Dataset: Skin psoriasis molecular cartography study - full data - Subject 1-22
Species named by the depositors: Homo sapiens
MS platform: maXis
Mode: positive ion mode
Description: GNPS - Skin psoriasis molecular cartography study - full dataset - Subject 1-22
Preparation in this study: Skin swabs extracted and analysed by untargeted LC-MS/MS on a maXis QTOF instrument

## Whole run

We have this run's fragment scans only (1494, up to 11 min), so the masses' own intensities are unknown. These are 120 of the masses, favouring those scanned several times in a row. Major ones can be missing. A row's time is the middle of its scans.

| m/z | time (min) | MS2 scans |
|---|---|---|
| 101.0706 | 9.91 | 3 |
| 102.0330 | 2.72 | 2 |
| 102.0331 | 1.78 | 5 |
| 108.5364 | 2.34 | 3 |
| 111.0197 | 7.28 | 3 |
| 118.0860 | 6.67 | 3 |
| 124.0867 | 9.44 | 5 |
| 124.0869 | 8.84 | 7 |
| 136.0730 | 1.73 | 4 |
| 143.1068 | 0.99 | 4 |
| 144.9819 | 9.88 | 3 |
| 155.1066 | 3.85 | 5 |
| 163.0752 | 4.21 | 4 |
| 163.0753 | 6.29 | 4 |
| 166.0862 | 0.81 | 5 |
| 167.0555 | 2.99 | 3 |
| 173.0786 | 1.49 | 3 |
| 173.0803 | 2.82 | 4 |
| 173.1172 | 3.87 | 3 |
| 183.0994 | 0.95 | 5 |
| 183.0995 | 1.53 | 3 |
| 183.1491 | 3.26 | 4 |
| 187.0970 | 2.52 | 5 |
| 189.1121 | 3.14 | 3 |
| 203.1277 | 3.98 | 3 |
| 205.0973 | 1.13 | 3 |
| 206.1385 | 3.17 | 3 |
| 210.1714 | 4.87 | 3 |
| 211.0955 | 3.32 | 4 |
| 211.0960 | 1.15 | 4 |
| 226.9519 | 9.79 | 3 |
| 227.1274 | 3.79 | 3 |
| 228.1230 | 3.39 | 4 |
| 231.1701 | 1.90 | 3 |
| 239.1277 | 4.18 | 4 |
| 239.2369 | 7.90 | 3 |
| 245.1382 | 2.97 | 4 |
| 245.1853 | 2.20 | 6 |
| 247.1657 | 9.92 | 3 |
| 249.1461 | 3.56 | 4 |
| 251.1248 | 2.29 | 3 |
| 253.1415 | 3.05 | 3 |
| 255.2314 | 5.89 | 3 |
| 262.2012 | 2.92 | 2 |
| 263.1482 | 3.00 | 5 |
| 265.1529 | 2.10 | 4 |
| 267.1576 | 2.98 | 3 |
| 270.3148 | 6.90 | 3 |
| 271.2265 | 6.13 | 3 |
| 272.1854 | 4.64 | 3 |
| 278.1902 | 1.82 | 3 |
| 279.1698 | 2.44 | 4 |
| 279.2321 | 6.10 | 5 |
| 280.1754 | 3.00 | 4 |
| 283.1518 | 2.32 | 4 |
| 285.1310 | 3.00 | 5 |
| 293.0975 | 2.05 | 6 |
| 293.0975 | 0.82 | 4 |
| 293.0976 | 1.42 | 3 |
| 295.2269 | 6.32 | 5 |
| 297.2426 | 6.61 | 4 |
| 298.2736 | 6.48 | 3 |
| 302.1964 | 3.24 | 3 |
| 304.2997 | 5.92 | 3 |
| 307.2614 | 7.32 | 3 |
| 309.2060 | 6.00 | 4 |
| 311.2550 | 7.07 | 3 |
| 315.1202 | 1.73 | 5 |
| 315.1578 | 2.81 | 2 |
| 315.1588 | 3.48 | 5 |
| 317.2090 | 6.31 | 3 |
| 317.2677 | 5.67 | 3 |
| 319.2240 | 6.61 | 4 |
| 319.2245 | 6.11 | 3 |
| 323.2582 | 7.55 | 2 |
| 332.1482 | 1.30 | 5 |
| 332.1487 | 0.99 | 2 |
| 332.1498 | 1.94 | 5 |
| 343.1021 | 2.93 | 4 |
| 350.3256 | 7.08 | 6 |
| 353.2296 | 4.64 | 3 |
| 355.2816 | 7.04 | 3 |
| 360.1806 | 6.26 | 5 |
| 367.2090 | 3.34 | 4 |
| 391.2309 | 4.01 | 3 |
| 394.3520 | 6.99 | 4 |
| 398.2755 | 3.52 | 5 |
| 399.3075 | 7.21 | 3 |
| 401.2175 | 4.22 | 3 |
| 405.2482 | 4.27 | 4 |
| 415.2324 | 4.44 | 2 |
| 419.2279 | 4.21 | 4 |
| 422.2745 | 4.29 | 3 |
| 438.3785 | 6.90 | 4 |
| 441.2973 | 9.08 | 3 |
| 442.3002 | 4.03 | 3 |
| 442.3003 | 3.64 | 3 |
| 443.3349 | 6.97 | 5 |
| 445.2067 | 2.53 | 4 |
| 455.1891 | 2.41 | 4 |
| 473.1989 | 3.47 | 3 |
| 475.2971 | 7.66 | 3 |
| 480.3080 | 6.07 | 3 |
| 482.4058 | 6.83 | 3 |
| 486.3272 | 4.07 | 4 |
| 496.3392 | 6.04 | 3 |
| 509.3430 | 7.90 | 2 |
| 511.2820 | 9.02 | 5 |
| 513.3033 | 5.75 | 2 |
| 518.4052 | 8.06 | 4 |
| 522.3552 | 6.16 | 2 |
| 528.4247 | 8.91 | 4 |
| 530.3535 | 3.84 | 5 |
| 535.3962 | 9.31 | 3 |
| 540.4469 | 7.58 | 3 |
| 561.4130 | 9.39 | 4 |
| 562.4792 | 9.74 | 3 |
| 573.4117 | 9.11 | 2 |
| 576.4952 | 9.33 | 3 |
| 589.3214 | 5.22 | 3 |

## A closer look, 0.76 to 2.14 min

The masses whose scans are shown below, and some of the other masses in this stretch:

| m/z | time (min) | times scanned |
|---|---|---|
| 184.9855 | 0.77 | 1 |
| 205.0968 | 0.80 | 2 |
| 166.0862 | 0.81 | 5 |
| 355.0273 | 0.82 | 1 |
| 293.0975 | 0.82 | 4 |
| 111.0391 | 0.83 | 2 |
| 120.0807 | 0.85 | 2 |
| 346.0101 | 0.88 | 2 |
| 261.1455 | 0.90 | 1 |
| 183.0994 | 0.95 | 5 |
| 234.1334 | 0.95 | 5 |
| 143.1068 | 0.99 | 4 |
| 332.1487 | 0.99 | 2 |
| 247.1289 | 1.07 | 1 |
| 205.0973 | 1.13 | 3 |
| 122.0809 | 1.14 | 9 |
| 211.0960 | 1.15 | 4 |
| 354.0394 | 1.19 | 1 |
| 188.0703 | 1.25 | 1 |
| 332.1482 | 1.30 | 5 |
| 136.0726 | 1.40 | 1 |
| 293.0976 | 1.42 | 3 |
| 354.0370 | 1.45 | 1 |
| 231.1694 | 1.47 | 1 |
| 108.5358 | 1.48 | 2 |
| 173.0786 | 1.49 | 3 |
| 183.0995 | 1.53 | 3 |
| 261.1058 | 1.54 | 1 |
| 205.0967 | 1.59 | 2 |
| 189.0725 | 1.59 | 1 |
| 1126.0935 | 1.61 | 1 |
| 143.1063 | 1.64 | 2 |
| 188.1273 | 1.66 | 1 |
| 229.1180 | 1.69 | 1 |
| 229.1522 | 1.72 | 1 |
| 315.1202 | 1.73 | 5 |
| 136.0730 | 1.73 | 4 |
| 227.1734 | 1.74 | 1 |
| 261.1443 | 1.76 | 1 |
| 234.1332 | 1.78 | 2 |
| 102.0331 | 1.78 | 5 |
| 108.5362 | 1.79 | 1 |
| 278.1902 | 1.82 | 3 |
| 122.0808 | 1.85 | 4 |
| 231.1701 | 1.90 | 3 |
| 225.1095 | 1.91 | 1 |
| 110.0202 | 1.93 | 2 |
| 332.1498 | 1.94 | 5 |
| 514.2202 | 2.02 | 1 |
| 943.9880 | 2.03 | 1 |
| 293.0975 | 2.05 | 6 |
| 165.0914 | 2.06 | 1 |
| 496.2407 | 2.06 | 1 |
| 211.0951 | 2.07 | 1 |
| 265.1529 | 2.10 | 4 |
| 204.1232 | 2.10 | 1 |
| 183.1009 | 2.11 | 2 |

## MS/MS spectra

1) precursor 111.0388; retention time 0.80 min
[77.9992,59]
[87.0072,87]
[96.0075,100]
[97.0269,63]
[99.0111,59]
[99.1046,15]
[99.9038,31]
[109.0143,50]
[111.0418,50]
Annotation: No confident formula. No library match.

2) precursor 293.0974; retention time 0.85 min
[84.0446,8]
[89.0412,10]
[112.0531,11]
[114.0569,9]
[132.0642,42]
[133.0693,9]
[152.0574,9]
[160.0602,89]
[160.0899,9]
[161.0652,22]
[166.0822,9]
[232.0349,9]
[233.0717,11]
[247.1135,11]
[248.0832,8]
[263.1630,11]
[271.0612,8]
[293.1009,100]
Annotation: Low-mass fragments fit 132.0642 C5H10NO3+, 84.0446 C4H6NO+. No confident formula. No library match.

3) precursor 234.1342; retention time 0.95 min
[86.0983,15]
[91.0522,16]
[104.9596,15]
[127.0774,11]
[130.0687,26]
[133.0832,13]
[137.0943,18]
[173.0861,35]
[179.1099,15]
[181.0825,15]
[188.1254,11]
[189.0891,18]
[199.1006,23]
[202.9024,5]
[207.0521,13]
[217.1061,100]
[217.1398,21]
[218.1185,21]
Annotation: Ion formula probably C10H20NO5+. Some main peaks are unassigned, so the spectrum may be mixed.

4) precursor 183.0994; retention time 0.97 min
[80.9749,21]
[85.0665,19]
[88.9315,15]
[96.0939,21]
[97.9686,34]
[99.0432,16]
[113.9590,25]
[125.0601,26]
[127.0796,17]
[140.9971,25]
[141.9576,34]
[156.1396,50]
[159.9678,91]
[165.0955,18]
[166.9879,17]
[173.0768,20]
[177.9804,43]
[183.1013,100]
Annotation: Reads as inorganic or metal-containing ion. A better scan would help confirm this.

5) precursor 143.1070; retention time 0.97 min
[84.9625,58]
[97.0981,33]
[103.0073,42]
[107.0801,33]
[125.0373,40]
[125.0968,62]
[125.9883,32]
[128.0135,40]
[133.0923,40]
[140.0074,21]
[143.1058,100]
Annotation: Ion C8H15O2+, likely [M+H]+ of C8H14O2; structure open. Some main peaks are unassigned, so the spectrum may be mixed.

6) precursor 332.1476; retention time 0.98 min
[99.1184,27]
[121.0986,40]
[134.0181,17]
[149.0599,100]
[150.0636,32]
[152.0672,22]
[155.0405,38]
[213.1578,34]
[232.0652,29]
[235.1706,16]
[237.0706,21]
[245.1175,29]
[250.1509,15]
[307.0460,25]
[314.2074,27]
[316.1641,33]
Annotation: Ion formula probably C18H22NO5+. A better scan would help confirm this. Some main peaks are unassigned, so the spectrum may be mixed.

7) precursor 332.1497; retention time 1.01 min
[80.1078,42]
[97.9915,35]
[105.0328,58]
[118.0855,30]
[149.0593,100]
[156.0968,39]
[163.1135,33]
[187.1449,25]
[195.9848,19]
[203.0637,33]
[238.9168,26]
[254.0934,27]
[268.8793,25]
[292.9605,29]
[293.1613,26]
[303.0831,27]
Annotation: Ion formula probably C18H22NO5+. Some main peaks are unassigned, so the spectrum may be mixed.

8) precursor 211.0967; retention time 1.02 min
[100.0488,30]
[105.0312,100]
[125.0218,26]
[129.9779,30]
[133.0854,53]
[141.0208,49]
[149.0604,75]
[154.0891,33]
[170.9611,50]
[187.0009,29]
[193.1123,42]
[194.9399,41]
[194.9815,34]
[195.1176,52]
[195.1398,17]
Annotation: Ion formula probably C11H15O4+. A better scan would help confirm this. Some main peaks are unassigned, so the spectrum may be mixed.

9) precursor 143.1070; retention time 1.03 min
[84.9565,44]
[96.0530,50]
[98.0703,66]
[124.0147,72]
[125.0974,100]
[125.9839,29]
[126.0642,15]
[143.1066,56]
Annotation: Ion C8H15O2+, likely [M+H]+ of C8H14O2; structure open.

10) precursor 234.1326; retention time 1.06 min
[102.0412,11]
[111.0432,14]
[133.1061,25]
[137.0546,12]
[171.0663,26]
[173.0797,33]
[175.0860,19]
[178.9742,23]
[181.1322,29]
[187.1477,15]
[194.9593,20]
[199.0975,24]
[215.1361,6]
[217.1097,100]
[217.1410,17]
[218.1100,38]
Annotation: Ion formula probably C10H20NO5+.

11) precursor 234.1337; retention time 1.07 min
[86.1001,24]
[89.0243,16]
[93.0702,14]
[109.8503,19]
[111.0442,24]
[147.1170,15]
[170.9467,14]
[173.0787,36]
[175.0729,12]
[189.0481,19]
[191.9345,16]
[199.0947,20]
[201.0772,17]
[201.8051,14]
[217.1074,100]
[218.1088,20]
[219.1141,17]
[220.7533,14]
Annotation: Composition C10H20NO5+; not identified further.

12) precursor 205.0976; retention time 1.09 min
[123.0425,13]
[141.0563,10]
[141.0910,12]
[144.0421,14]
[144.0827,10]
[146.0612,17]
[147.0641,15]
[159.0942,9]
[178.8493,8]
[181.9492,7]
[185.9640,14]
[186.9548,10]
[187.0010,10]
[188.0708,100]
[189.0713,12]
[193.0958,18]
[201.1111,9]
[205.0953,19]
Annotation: Ion C11H13N2O2+, likely [M+H]+ of C11H12N2O2; structure open.
Peak assignments: 205.0953 C11H13N2O2+ (precursor); 188.0708 C11H10NO2+ (NH3 lost); 141.0563 C10H7N+•
Possible structures for C11H12N2O2 [M+H]+ (probability): Tryptophan, NC(Cc1c[nH]c2ccccc12)C(=O)O (0.20); 2-(1H-indol-3-ylmethylamino)acetic acid, O=C(O)CNCc1c[nH]c2ccccc12 (0.04); other (0.76)

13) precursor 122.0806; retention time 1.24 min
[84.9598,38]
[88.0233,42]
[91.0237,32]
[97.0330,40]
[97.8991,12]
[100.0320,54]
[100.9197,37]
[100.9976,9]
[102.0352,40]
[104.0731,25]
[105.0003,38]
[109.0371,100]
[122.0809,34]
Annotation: Ion formula probably C4H12NO3+. A better scan would help confirm this. Some main peaks are unassigned, so the spectrum may be mixed.

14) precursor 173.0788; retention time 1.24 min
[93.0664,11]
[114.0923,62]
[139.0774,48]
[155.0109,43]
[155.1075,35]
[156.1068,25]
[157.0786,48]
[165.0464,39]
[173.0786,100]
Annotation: No confident formula. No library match.

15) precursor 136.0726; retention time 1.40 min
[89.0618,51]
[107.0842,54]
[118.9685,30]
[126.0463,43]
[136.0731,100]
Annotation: Ion formula probably C6H11NNaO+. This ion alone may not settle the call.

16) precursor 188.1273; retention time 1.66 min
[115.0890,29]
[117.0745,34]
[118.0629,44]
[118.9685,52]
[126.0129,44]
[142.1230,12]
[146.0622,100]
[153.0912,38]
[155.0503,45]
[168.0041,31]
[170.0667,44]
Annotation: Losses from the precursor: H2O + NH3 to 153.0912, CH2O2 to 142.1230. No confident formula. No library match.

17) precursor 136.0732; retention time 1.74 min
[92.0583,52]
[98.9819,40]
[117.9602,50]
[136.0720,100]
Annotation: Ion formula probably C6H11NNaO+. This ion alone may not settle the call.

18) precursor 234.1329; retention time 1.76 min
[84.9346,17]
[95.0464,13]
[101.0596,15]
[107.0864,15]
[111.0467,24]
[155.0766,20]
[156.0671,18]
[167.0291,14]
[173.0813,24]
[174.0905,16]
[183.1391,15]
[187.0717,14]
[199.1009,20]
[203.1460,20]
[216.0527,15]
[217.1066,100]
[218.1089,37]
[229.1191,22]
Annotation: Ion formula probably C10H20NO5+. Some main peaks are unassigned, so the spectrum may be mixed.

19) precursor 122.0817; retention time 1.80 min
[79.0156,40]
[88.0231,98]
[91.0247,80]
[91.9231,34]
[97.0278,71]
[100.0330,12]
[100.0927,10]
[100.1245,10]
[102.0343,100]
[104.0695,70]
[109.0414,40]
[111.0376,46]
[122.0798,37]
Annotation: Low-mass fragments fit 104.0695 C4H10NO2+. No confident formula. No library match.

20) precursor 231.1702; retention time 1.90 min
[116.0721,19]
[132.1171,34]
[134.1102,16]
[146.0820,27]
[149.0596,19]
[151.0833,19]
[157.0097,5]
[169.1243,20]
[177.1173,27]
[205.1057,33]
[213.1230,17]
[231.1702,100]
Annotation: Ion formula probably C11H23N2O3+. A better scan would help confirm this.

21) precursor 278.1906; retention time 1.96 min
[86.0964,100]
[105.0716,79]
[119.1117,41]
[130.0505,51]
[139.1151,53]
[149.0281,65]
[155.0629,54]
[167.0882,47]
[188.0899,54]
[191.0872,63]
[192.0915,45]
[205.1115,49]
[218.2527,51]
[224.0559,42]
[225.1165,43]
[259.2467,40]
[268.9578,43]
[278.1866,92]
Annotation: Low-mass fragments fit 86.0964 C5H12N+. Commonly read as 86.0964 (leucine or isoleucine immonium), though other structures fit. No confident formula. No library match.

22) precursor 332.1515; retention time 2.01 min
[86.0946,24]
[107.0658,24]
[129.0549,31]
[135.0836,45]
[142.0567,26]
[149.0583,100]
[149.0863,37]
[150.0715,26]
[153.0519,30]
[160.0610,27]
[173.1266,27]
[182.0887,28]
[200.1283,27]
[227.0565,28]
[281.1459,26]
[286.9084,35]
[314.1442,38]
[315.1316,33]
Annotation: Ion formula probably C18H22NO5+. A better scan would help confirm this. Some main peaks are unassigned, so the spectrum may be mixed.

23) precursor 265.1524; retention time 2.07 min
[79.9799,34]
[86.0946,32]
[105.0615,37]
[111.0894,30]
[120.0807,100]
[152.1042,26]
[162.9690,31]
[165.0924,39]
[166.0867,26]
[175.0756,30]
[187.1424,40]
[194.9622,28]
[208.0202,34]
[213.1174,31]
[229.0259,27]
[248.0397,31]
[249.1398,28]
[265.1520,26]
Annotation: Ion formula probably C14H21N2O3+. A better scan would help confirm this. Some main peaks are unassigned, so the spectrum may be mixed.

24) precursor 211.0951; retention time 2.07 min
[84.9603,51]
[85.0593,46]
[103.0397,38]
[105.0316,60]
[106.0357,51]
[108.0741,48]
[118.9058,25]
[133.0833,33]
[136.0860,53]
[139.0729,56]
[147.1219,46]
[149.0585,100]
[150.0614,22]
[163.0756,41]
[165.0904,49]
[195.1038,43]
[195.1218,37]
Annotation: Ion formula probably C11H15O4+. A better scan would help confirm this. Some main peaks are unassigned, so the spectrum may be mixed.

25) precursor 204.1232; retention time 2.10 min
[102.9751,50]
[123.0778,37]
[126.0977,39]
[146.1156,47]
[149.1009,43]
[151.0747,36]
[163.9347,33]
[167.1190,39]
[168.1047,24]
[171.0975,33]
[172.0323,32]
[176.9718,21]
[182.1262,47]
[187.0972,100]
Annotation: Ion formula probably C9H18NO4+. Some main peaks are unassigned, so the spectrum may be mixed.

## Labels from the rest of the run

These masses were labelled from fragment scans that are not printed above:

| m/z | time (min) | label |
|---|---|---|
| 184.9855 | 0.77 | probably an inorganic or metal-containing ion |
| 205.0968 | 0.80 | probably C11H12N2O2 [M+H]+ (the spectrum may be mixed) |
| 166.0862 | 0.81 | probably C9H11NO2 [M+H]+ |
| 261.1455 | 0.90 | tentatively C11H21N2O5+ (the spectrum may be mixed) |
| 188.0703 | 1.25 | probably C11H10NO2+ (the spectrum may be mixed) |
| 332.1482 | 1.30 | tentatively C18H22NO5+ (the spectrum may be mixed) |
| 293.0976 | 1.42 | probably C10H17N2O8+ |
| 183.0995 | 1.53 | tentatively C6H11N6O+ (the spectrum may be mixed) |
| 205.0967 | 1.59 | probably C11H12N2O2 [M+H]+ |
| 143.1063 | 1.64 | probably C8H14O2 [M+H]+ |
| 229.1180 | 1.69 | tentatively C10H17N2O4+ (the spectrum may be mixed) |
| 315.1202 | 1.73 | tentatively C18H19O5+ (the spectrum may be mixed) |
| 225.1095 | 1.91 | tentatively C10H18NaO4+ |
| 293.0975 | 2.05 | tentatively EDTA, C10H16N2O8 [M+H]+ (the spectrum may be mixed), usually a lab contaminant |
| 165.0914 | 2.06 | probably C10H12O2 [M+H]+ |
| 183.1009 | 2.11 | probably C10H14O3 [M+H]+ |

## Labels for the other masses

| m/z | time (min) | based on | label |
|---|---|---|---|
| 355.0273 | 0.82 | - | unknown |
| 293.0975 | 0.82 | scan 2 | unknown |
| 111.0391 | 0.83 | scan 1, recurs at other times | unknown (perhaps background, or a peak's tail) |
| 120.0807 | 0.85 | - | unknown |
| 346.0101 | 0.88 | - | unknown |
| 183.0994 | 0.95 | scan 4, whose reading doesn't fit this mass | unknown |
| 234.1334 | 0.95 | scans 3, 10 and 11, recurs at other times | tentatively C10H20NO5+ (the spectrum may be mixed) (perhaps background, or a peak's tail) |
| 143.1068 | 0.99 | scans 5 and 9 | probably C8H14O2 [M+H]+ (the spectrum may be mixed) |
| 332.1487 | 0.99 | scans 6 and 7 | tentatively C18H22NO5+ (the spectrum may be mixed) |
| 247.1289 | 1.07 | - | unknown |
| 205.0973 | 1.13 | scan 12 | probably C11H12N2O2 [M+H]+ |
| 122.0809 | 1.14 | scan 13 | tentatively C4H12NO3+ (the spectrum may be mixed) |
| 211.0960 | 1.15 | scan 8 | tentatively C11H15O4+ (the spectrum may be mixed) |
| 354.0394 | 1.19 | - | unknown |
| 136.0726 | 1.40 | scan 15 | tentatively C6H11NNaO+ |
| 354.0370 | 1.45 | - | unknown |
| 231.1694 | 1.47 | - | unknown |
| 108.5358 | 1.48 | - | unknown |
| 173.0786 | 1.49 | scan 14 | unknown |
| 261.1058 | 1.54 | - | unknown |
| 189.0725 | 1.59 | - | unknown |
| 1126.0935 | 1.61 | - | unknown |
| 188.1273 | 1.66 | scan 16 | unknown |
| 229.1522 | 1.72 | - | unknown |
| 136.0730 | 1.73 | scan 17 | tentatively C6H11NNaO+ |
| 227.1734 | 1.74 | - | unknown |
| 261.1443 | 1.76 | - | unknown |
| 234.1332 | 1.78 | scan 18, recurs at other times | tentatively C10H20NO5+ (the spectrum may be mixed) (perhaps background, or a peak's tail) |
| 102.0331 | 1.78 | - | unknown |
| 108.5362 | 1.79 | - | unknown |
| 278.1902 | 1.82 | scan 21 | unknown |
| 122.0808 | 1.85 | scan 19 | unknown |
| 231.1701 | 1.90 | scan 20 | tentatively C11H23N2O3+ |
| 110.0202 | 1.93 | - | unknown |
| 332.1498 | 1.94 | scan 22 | tentatively C18H22NO5+ (the spectrum may be mixed) |
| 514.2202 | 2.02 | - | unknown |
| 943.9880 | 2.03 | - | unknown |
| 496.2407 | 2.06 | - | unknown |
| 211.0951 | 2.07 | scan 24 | tentatively C11H15O4+ (the spectrum may be mixed) |
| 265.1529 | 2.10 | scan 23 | tentatively C14H21N2O3+ (the spectrum may be mixed) |
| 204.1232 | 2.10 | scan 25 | tentatively C9H18NO4+ (the spectrum may be mixed) |